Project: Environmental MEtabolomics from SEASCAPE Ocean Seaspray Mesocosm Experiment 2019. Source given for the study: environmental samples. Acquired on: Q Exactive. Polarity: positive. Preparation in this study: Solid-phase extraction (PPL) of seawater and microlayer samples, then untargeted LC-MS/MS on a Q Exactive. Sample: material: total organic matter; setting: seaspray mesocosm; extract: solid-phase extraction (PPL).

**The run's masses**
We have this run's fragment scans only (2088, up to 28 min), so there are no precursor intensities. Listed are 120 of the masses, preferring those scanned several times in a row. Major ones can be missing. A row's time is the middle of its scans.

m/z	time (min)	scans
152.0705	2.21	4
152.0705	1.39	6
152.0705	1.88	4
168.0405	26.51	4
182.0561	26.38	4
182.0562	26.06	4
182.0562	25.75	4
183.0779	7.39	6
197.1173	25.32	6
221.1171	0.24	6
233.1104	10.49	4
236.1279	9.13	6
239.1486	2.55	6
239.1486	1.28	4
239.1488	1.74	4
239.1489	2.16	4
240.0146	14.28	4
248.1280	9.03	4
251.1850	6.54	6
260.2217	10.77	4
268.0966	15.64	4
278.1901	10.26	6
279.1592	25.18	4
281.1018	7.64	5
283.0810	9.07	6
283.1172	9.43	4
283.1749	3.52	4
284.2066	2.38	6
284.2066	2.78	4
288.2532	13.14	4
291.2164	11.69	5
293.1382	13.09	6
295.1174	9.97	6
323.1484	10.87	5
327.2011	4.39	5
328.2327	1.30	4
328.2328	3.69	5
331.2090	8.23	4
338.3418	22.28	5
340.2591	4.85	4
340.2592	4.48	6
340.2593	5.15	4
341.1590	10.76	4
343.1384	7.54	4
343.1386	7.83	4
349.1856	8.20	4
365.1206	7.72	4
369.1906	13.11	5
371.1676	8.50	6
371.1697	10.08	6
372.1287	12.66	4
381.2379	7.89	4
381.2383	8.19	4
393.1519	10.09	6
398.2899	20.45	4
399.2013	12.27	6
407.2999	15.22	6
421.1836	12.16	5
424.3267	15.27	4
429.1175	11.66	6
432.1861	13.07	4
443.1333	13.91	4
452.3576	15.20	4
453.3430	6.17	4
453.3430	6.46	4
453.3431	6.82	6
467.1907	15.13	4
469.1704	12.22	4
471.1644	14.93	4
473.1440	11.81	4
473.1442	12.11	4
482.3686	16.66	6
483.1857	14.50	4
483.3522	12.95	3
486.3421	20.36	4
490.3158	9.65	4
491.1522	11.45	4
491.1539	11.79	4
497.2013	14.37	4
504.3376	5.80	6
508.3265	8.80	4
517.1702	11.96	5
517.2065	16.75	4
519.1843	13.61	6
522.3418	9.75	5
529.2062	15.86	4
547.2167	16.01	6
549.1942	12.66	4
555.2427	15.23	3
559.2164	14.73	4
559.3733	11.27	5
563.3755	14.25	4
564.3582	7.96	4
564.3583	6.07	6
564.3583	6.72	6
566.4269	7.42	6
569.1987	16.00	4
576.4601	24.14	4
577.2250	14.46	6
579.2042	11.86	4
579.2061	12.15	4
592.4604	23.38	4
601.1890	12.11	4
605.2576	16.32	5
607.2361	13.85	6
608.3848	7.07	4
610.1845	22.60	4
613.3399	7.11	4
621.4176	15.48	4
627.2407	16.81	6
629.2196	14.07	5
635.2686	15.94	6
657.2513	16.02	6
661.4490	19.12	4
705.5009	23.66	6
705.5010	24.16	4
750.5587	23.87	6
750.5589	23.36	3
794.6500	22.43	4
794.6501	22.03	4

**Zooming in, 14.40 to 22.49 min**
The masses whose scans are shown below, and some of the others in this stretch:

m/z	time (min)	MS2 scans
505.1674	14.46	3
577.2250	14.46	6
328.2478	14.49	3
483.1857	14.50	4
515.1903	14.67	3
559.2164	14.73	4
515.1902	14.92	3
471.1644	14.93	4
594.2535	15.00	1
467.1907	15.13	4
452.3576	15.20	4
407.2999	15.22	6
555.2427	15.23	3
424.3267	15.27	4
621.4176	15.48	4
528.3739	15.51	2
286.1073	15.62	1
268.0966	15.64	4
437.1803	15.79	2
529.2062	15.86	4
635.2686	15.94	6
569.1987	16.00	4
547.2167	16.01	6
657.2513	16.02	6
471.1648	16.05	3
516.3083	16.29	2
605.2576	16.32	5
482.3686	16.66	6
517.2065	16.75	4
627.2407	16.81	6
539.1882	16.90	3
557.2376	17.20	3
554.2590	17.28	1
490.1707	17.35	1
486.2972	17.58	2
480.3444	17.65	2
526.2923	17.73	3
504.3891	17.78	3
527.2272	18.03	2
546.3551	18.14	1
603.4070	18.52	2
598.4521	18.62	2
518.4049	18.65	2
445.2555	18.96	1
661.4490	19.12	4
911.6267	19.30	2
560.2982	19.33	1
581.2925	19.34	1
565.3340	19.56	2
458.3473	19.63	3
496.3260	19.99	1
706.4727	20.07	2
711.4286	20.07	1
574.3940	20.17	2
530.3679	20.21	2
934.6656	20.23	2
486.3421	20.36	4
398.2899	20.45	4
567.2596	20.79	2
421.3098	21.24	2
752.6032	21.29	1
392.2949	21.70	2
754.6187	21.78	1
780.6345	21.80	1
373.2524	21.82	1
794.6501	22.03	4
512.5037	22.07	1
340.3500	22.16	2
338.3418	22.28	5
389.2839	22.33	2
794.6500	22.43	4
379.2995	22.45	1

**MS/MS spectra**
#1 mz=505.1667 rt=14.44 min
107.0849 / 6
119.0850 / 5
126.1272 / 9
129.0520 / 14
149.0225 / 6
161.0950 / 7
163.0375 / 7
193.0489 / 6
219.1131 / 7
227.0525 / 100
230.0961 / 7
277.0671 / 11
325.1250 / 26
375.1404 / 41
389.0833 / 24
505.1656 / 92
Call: Likely formula C23H30O11 ([M+Na]+, ion C23H30NaO11+).
Assigned peaks:
- 505.1656: C23H30NaO11+ (precursor)
- 389.0833: C17H18NaO9+
- 375.1404: C18H24NaO7+
- 325.1250: C14H22NaO7+
- 277.0671: C12H14NaO6+
- 227.0525: C8H12NaO6+
- 193.0489: C10H9O4+
- 161.0950: C11H13O+
- 149.0225: C8H5O3+
- 129.0520: C4H10NaO3+
- 119.0850: C9H11+
- 107.0849: C8H11+

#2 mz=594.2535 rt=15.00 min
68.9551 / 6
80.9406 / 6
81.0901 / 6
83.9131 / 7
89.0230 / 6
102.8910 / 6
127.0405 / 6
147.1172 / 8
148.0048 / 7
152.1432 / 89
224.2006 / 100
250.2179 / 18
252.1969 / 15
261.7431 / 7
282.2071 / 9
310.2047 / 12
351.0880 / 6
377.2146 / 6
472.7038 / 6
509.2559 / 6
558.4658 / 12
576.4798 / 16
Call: Ion formula C29H40NO12+; adduct and structure open. This ion alone may not settle the call.
Assigned peaks:
- 282.2071: C16H28NO3+
- 224.2006: C14H26NO+
- 152.1432: C10H18N+
- 147.1172: C11H15+
- 89.0230: C3H5O3+

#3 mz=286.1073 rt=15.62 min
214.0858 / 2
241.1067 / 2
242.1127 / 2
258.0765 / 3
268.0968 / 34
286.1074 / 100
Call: Ion formula C16H16NO4+; adduct and structure open. Likely class: Coumarins and derivatives.
Assigned peaks:
- 286.1074: C16H16NO4+ (precursor)
- 268.0968: C16H14NO3+ loss of H2O
- 258.0765: C14H12NO4+ loss of C2H4
- 214.0858: C13H12NO2+ loss of C3H4O2

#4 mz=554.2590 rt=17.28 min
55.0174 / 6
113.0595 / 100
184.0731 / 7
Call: Ion formula C27H40NO11+; adduct and structure open.
Assigned peaks:
- 113.0595: C6H9O2+
- 55.0174: C3H3O+

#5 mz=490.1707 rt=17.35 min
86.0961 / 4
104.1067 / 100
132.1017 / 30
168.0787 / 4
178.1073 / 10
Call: Tentative composition C24H28NO10+. This ion alone may not settle the call.
Assigned peaks:
- 178.1073: C7H16NO4+

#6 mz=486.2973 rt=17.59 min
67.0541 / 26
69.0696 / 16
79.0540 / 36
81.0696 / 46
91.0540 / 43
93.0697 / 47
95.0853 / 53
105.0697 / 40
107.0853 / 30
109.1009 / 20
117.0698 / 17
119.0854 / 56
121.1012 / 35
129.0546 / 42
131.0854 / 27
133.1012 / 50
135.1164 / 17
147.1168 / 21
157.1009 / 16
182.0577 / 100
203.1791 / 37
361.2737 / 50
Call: Likely formula C25H44NO6P ([M+H]+, ion C25H45NO6P+).
Assigned peaks:
- 361.2737: C23H37O3+
- 203.1791: C15H23+
- 182.0577: C5H13NO4P+
- 157.1009: C12H13+
- 147.1168: C11H15+
- 135.1164: C10H15+
- 133.1012: C10H13+
- 131.0854: C10H11+
- 129.0546: C6H9O3+
- 121.1012: C9H13+
- 119.0854: C9H11+
- 117.0698: C9H9+
- 109.1009: C8H13+
- 107.0853: C8H11+
- 105.0697: C8H9+
- 95.0853: C7H11+
- 93.0697: C7H9+
- 91.0540: C7H7+
- 81.0696: C6H9+
- 79.0540: C6H7+
- 69.0696: C5H9+
- 67.0541: C5H7+

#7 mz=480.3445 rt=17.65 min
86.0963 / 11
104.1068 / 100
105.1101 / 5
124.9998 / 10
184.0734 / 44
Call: Ion formula C24H51NO6P+; adduct and structure open.
Assigned peaks:
- 184.0734: C5H15NO4P+
- 124.9998: C2H6O4P+
- 104.1068: C5H14NO+
- 86.0963: C5H12N+

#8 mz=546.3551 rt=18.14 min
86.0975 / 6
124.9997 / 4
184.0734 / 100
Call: Ion formula C28H53NO7P+; adduct and structure open. Likely class: Glycerophospholipids.
Assigned peaks:
- 184.0734: C5H15NO4P+
- 124.9997: C2H6O4P+

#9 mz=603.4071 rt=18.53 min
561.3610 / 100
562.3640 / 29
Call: Ion formula C30H60NaO10+; adduct and structure open. This ion alone may not settle the call.
Assigned peaks:
- 561.3610: C27H54NaO10+ loss of C3H6

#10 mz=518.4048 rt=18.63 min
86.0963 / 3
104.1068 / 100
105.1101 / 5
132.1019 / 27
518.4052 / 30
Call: Ion formula C28H56NO7+; adduct and structure open.
Assigned peaks:
- 518.4052: C28H56NO7+ (precursor)
- 132.1019: C6H14NO2+
- 104.1068: C5H14NO+

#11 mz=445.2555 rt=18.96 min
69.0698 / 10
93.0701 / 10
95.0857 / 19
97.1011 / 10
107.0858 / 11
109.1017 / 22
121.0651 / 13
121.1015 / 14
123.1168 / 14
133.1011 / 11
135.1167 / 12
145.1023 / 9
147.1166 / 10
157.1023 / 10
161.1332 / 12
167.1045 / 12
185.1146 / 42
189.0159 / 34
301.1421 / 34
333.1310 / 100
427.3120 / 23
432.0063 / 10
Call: Likely formula C24H38O6 ([M+Na]+, ion C24H38NaO6+).
Assigned peaks:
- 333.1310: C16H22NaO6+
- 189.0159: C8H6NaO4+
- 185.1146: C8H18NaO3+
- 167.1045: C8H16NaO2+
- 161.1332: C12H17+
- 147.1166: C11H15+
- 135.1167: C10H15+
- 133.1011: C10H13+
- 123.1168: C9H15+
- 121.1015: C9H13+
- 121.0651: C8H9O+
- 109.1017: C8H13+
- 107.0858: C8H11+
- 97.1011: C7H13+
- 95.0857: C7H11+
- 93.0701: C7H9+
- 69.0698: C5H9+

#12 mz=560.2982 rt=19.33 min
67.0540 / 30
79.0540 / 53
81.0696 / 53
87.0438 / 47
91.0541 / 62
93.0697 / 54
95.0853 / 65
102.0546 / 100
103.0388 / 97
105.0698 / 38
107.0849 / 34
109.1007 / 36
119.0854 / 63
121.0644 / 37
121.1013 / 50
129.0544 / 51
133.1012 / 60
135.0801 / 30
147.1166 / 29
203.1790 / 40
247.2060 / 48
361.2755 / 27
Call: Likely formula C27H46NO9P ([M+H]+, ion C27H47NO9P+). A better scan would help confirm this.
Assigned peaks:
- 361.2755: C26H35N+•
- 247.2060: C17H27O+
- 203.1790: C15H23+
- 147.1166: C11H15+
- 135.0801: C9H11O+
- 133.1012: C10H13+
- 129.0544: C6H9O3+
- 121.1013: C9H13+
- 121.0644: C8H9O+
- 119.0854: C9H11+
- 109.1007: C8H13+
- 107.0849: C8H11+
- 105.0698: C8H9+
- 103.0388: C4H7O3+
- 102.0546: C4H8NO2+
- 95.0853: C7H11+
- 93.0697: C7H9+
- 91.0541: C7H7+
- 87.0438: C4H7O2+
- 81.0696: C6H9+
- 79.0540: C6H7+
- 67.0540: C5H7+

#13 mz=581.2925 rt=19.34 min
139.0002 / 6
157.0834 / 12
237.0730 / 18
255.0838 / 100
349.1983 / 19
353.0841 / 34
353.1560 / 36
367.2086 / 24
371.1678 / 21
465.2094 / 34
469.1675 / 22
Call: Likely formula C28H46O11 ([M+Na]+, ion C28H46NaO11+).
Assigned peaks:
- 469.1675: C20H30NaO11+
- 465.2094: C22H34NaO9+
- 371.1678: C16H28NaO8+
- 367.2086: C18H32NaO6+
- 353.1560: C16H26NaO7+
- 353.0841: C14H18NaO9+
- 349.1983: C18H30NaO5+
- 255.0838: C10H16NaO6+
- 237.0730: C10H14NaO5+
- 157.0834: C6H14NaO3+
- 139.0002: C4H4NaO4+

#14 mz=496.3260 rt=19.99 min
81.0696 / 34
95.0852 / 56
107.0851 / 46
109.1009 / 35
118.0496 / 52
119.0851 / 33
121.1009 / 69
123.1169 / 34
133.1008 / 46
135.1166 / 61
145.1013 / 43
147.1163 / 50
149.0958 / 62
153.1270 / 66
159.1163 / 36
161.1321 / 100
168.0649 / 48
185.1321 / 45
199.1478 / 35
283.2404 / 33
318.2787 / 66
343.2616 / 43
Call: Ion formula C27H46NO7+; adduct and structure open.
Assigned peaks:
- 318.2787: C21H36NO+
- 199.1478: C15H19+
- 185.1321: C14H17+
- 168.0649: C8H10NO3+
- 161.1321: C12H17+
- 159.1163: C12H15+
- 153.1270: C10H17O+
- 149.0958: C10H13O+
- 147.1163: C11H15+
- 145.1013: C11H13+
- 135.1166: C10H15+
- 133.1008: C10H13+
- 123.1169: C9H15+
- 121.1009: C9H13+
- 119.0851: C9H11+
- 118.0496: C4H8NO3+
- 109.1009: C8H13+
- 107.0851: C8H11+
- 95.0852: C7H11+
- 81.0696: C6H9+

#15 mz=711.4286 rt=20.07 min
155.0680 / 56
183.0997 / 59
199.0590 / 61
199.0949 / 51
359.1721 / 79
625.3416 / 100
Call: Ion formula C36H64NaO12+; adduct and structure open. This ion alone may not settle the call.
Assigned peaks:
- 199.0949: C8H16NaO4+
- 199.0590: C9H11O5+
- 183.0997: C8H16NaO3+
- 155.0680: C6H12NaO3+

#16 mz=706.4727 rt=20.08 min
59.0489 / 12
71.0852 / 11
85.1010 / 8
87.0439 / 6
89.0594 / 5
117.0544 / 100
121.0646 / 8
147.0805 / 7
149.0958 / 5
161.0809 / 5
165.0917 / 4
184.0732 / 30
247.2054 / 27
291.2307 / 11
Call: [M+NH4]+ of C36H64O12; best candidate, uncertain: CCCCCCCCCc1ccc(OCCOCCOCCOCCOCCOCCOCCOCCOCCOCC(=O)OC)cc1.
Candidates for C36H64O12 [M+NH4]+, with the chance of each:
- 0.63 CCCCCCCCCc1ccc(OCCOCCOCCOCCOCCOCCOCCOCCOCCOCC(=O)OC)cc1
- 0.06 CCCCCCCCCc1ccc(OCCOCCOCCOCCOCCOCCOCCOCCOCCOCCC(=O)O)cc1
- 0.31 none of these
Assigned peaks:
- 291.2307: C19H31O2+
- 247.2054: C17H27O+
- 161.0809: C7H13O4+
- 149.0958: C10H13O+
- 147.0805: C10H11O+
- 121.0646: C8H9O+
- 117.0544: C5H9O3+
- 89.0594: C4H9O2+
- 87.0439: C4H7O2+
- 85.1010: C6H13+
- 71.0852: C5H11+
- 59.0489: C3H7O+

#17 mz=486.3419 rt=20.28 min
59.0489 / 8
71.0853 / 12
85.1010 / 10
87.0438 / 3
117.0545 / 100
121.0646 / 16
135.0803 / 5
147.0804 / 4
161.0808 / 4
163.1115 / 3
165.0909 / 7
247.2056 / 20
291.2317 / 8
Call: Ion formula C26H48NO7+; adduct and structure open.
Assigned peaks:
- 291.2317: C19H31O2+
- 247.2056: C17H27O+
- 165.0909: C10H13O2+
- 147.0804: C10H11O+
- 135.0803: C9H11O+
- 121.0646: C8H9O+
- 117.0545: C5H9O3+
- 85.1010: C6H13+
- 71.0853: C5H11+
- 59.0489: C3H7O+

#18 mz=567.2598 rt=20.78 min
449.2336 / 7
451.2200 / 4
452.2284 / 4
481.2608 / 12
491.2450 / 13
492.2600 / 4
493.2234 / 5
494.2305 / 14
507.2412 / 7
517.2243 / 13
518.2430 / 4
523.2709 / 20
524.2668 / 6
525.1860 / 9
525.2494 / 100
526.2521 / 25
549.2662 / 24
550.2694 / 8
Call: Precursor loses C2H2O to 525.2494, CO2 to 523.2709, C3H2O3 to 481.2608.

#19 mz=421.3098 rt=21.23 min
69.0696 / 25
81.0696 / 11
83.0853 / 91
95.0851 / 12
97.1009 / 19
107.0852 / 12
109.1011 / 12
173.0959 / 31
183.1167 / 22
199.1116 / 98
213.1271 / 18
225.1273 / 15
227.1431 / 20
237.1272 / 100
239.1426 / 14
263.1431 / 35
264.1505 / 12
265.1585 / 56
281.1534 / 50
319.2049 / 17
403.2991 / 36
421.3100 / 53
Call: Ion formula C29H41O2+; adduct and structure open.
Assigned peaks:
- 421.3100: C29H41O2+ (precursor)
- 403.2991: C29H39O+ loss of H2O
- 319.2049: C23H27O+
- 281.1534: C19H21O2+
- 265.1585: C19H21O+
- 264.1505: C19H20O+•
- 263.1431: C19H19O+
- 239.1426: C17H19O+
- 237.1272: C17H17O+
- 227.1431: C16H19O+
- 225.1273: C16H17O+
- 213.1271: C15H17O+
- 199.1116: C14H15O+
- 183.1167: C14H15+
- 173.0959: C12H13O+
- 109.1011: C8H13+
- 107.0852: C8H11+
- 97.1009: C7H13+
- 95.0851: C7H11+
- 83.0853: C6H11+
- 81.0696: C6H9+
- 69.0696: C5H9+

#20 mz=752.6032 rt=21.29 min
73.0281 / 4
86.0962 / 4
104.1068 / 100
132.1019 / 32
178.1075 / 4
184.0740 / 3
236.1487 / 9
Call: Tentative composition C44H82NO8+.
Assigned peaks:
- 236.1487: C10H22NO5+
- 178.1075: C7H16NO4+
- 132.1019: C6H14NO2+
- 104.1068: C5H14NO+

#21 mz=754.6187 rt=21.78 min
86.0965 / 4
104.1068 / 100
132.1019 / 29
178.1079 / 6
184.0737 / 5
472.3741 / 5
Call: Tentative composition C44H84NO8+.
Assigned peaks:
- 178.1079: C7H16NO4+
- 132.1019: C6H14NO2+
- 104.1068: C5H14NO+

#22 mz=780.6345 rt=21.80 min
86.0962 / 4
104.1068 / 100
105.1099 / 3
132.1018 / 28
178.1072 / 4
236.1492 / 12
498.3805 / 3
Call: Likely formula C46H86NO8 ([M]+, ion C46H86NO8+). Likely class: Glycerolipids.
Assigned peaks:
- 236.1492: C10H22NO5+
- 178.1072: C7H16NO4+
- 132.1018: C6H14NO2+
- 104.1068: C5H14NO+
- 86.0962: C5H12N+

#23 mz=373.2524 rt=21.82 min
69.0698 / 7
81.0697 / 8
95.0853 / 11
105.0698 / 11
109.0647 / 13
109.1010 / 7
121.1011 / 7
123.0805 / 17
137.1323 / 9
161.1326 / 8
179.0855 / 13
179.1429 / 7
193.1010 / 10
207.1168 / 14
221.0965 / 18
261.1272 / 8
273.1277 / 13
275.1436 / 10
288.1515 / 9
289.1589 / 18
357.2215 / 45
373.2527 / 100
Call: Formula only (level 4): ion C27H33O+; adduct uncertain.
Assigned peaks:
- 373.2527: C27H33O+ (precursor)
- 357.2215: C26H29O+ loss of CH4
- 289.1589: C21H21O+ loss of C6H12
- 288.1515: C21H20O+•
- 275.1436: C20H19O+ loss of C7H14
- 273.1277: C20H17O+
- 261.1272: C19H17O+
- 221.0965: C16H13O+
- 207.1168: C16H15+
- 193.1010: C15H13+
- 179.1429: C12H19O+
- 179.0855: C14H11+
- 161.1326: C12H17+
- 137.1323: C10H17+
- 123.0805: C8H11O+
- 121.1011: C9H13+
- 109.1010: C8H13+
- 109.0647: C7H9O+
- 105.0698: C8H9+
- 95.0853: C7H11+
- 81.0697: C6H9+
- 69.0698: C5H9+

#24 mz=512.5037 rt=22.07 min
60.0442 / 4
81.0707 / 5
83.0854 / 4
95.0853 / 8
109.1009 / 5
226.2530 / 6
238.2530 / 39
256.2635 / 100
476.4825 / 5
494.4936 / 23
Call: Likely formula C32H65NO3 ([M+H]+, ion C32H66NO3+).
Assigned peaks:
- 494.4936: C32H64NO2+ loss of H2O
- 476.4825: C32H62NO+ loss of 2 H2O
- 256.2635: C16H34NO+
- 238.2530: C16H32N+
- 226.2530: C15H32N+
- 109.1009: C8H13+
- 95.0853: C7H11+
- 83.0854: C6H11+
- 81.0707: C6H9+

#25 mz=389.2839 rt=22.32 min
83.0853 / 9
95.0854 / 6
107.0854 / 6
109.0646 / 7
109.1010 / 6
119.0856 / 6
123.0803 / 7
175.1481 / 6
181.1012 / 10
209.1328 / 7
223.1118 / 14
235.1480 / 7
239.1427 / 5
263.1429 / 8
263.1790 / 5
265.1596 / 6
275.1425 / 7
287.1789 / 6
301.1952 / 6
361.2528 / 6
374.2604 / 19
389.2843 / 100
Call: Tentative composition C28H37O+. This ion alone may not settle the call.
Assigned peaks:
- 389.2843: C28H37O+ (precursor)
- 374.2604: C27H34O+•
- 361.2528: C26H33O+ loss of C2H4
- 301.1952: C23H25+ loss of C5H12O
- 287.1789: C22H23+
- 275.1425: C20H19O+
- 263.1790: C20H23+
- 263.1429: C19H19O+
- 239.1427: C17H19O+
- 235.1480: C18H19+
- 223.1118: C16H15O+
- 209.1328: C16H17+
- 181.1012: C14H13+
- 175.1481: C13H19+
- 123.0803: C8H11O+
- 119.0856: C9H11+
- 109.1010: C8H13+
- 109.0646: C7H9O+
- 107.0854: C8H11+
- 95.0854: C7H11+
- 83.0853: C6H11+

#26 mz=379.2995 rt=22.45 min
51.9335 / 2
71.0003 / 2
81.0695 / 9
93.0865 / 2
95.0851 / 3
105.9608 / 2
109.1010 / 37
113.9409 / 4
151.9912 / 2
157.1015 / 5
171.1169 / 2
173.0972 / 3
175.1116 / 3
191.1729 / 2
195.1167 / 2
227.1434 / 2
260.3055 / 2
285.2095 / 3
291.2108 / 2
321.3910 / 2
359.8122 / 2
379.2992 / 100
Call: Tentative composition C27H39O+.
Candidates for C27H38O [M+H]+, with the chance of each:
- 0.20 CC1=CC=C(CCC(=O)C2CCC3C2CCC2C4CCC(C)CC4=CCC23)C1
- 0.08 C=C=CC=CC(CC)C1=CCC2C3CC=C4CC(O)CCC4(C)C3CCC12C
- 0.72 none of these
Assigned peaks:
- 379.2992: C27H39O+ (precursor)
- 291.2108: C22H27+ loss of C5H12O
- 227.1434: C16H19O+
- 195.1167: C15H15+
- 175.1116: C12H15O+
- 171.1169: C13H15+
- 157.1015: C12H13+
- 109.1010: C8H13+
- 95.0851: C7H11+
- 81.0695: C6H9+

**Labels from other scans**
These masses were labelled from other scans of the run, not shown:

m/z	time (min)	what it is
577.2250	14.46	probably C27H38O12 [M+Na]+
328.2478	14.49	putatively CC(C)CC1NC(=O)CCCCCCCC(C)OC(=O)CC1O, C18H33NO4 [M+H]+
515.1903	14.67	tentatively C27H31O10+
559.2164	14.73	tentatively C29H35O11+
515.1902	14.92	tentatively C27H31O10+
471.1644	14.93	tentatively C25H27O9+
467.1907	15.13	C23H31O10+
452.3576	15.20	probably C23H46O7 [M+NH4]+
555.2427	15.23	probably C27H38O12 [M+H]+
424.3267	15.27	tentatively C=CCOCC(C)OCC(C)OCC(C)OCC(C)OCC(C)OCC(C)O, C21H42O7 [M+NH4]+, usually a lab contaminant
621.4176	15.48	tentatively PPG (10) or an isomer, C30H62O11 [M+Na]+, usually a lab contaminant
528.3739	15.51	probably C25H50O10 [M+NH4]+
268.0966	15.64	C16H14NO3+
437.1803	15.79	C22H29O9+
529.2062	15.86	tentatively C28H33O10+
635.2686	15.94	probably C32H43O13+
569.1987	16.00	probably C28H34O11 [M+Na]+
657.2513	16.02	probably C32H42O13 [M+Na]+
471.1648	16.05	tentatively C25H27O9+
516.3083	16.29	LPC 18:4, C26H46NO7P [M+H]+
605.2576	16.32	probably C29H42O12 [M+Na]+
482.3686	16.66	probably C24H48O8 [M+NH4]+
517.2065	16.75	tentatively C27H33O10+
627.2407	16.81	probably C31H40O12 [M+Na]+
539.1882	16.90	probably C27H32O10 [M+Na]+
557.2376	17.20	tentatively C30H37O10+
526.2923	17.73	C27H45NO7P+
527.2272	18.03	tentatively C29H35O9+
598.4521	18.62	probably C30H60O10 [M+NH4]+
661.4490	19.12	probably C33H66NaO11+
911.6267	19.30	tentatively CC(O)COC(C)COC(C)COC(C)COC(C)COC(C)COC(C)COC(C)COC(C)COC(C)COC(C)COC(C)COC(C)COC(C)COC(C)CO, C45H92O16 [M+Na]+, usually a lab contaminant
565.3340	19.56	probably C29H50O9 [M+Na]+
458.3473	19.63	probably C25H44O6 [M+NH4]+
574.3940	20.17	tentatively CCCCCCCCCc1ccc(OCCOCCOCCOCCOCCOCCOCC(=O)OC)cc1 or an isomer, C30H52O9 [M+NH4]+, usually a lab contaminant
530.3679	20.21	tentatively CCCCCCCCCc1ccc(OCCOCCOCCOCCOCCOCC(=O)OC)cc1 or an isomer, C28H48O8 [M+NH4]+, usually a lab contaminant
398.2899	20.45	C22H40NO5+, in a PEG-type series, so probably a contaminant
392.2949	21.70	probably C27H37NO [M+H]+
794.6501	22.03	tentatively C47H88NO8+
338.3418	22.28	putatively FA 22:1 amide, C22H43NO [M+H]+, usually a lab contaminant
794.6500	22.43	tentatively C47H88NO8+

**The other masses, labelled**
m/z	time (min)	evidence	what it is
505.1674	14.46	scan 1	probably C23H30O11 [M+Na]+
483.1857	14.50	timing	probably [M+H]+ of the molecule that gives 505.1674 (C23H30O11)
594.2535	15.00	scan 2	probably C29H40NO12+
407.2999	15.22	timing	probably [M+H]+ of the molecule that gives 424.3267 (tentatively C=CCOCC(C)OCC(C)OCC(C)OCC(C)OCC(C)OCC(C)O), usually a lab contaminant
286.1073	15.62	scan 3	C16H16NO4+
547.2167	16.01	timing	probably [M+H]+ of the molecule that gives 569.1987 (C28H34O11)
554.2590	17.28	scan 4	C27H40NO11+
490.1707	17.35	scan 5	tentatively C24H28NO10+
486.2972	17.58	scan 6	probably C25H44NO6P [M+H]+
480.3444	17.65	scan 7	C24H51NO6P+
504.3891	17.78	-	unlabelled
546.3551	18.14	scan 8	C28H53NO7P+
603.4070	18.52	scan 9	probably C30H60NaO10+
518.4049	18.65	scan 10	C28H56NO7+
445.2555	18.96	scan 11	probably C24H38O6 [M+Na]+
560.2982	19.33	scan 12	probably C27H46NO9P [M+H]+
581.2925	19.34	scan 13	probably C28H46O11 [M+Na]+
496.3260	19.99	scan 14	C27H46NO7+
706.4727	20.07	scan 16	tentatively CCCCCCCCCc1ccc(OCCOCCOCCOCCOCCOCCOCCOCCOCCOCC(=O)OC)cc1, C36H64O12 [M+NH4]+, usually a lab contaminant
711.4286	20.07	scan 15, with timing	probably [M+Na]+ of the molecule that gives 706.4727 (C36H64O12), usually a lab contaminant
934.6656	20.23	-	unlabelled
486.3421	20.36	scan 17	C26H48NO7+, in a PEG-type series, so probably a contaminant
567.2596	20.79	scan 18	unlabelled
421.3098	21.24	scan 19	C29H41O2+
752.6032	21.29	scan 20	tentatively C44H82NO8+
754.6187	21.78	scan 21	tentatively C44H84NO8+
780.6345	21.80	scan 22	probably C46H86NO8 [M]+
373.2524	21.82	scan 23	C27H33O+
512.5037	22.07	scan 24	probably C32H65NO3 [M+H]+
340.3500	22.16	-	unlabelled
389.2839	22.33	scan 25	tentatively C28H37O+
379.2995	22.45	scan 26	tentatively C27H39O+

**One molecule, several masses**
- At 14.46 min, 2 masses probably come from one molecule, C23H30O11: 505.1674 [M+Na]+ and 483.1857 [M+H]+.
- At 15.27 min, 2 masses probably come from one molecule, tentatively C=CCOCC(C)OCC(C)OCC(C)OCC(C)OCC(C)OCC(C)O (C21H42O7), usually a lab contaminant: 424.3267 [M+NH4]+ and 407.2999 [M+H]+.
- At 16.00 min, 2 masses probably come from one molecule, C28H34O11: 569.1987 [M+Na]+ and 547.2167 [M+H]+.
- At 20.07 min, 2 masses probably come from one molecule, tentatively CCCCCCCCCc1ccc(OCCOCCOCCOCCOCCOCCOCCOCCOCCOCC(=O)OC)cc1 (C36H64O12), usually a lab contaminant: 706.4727 [M+NH4]+ and 711.4286 [M+Na]+.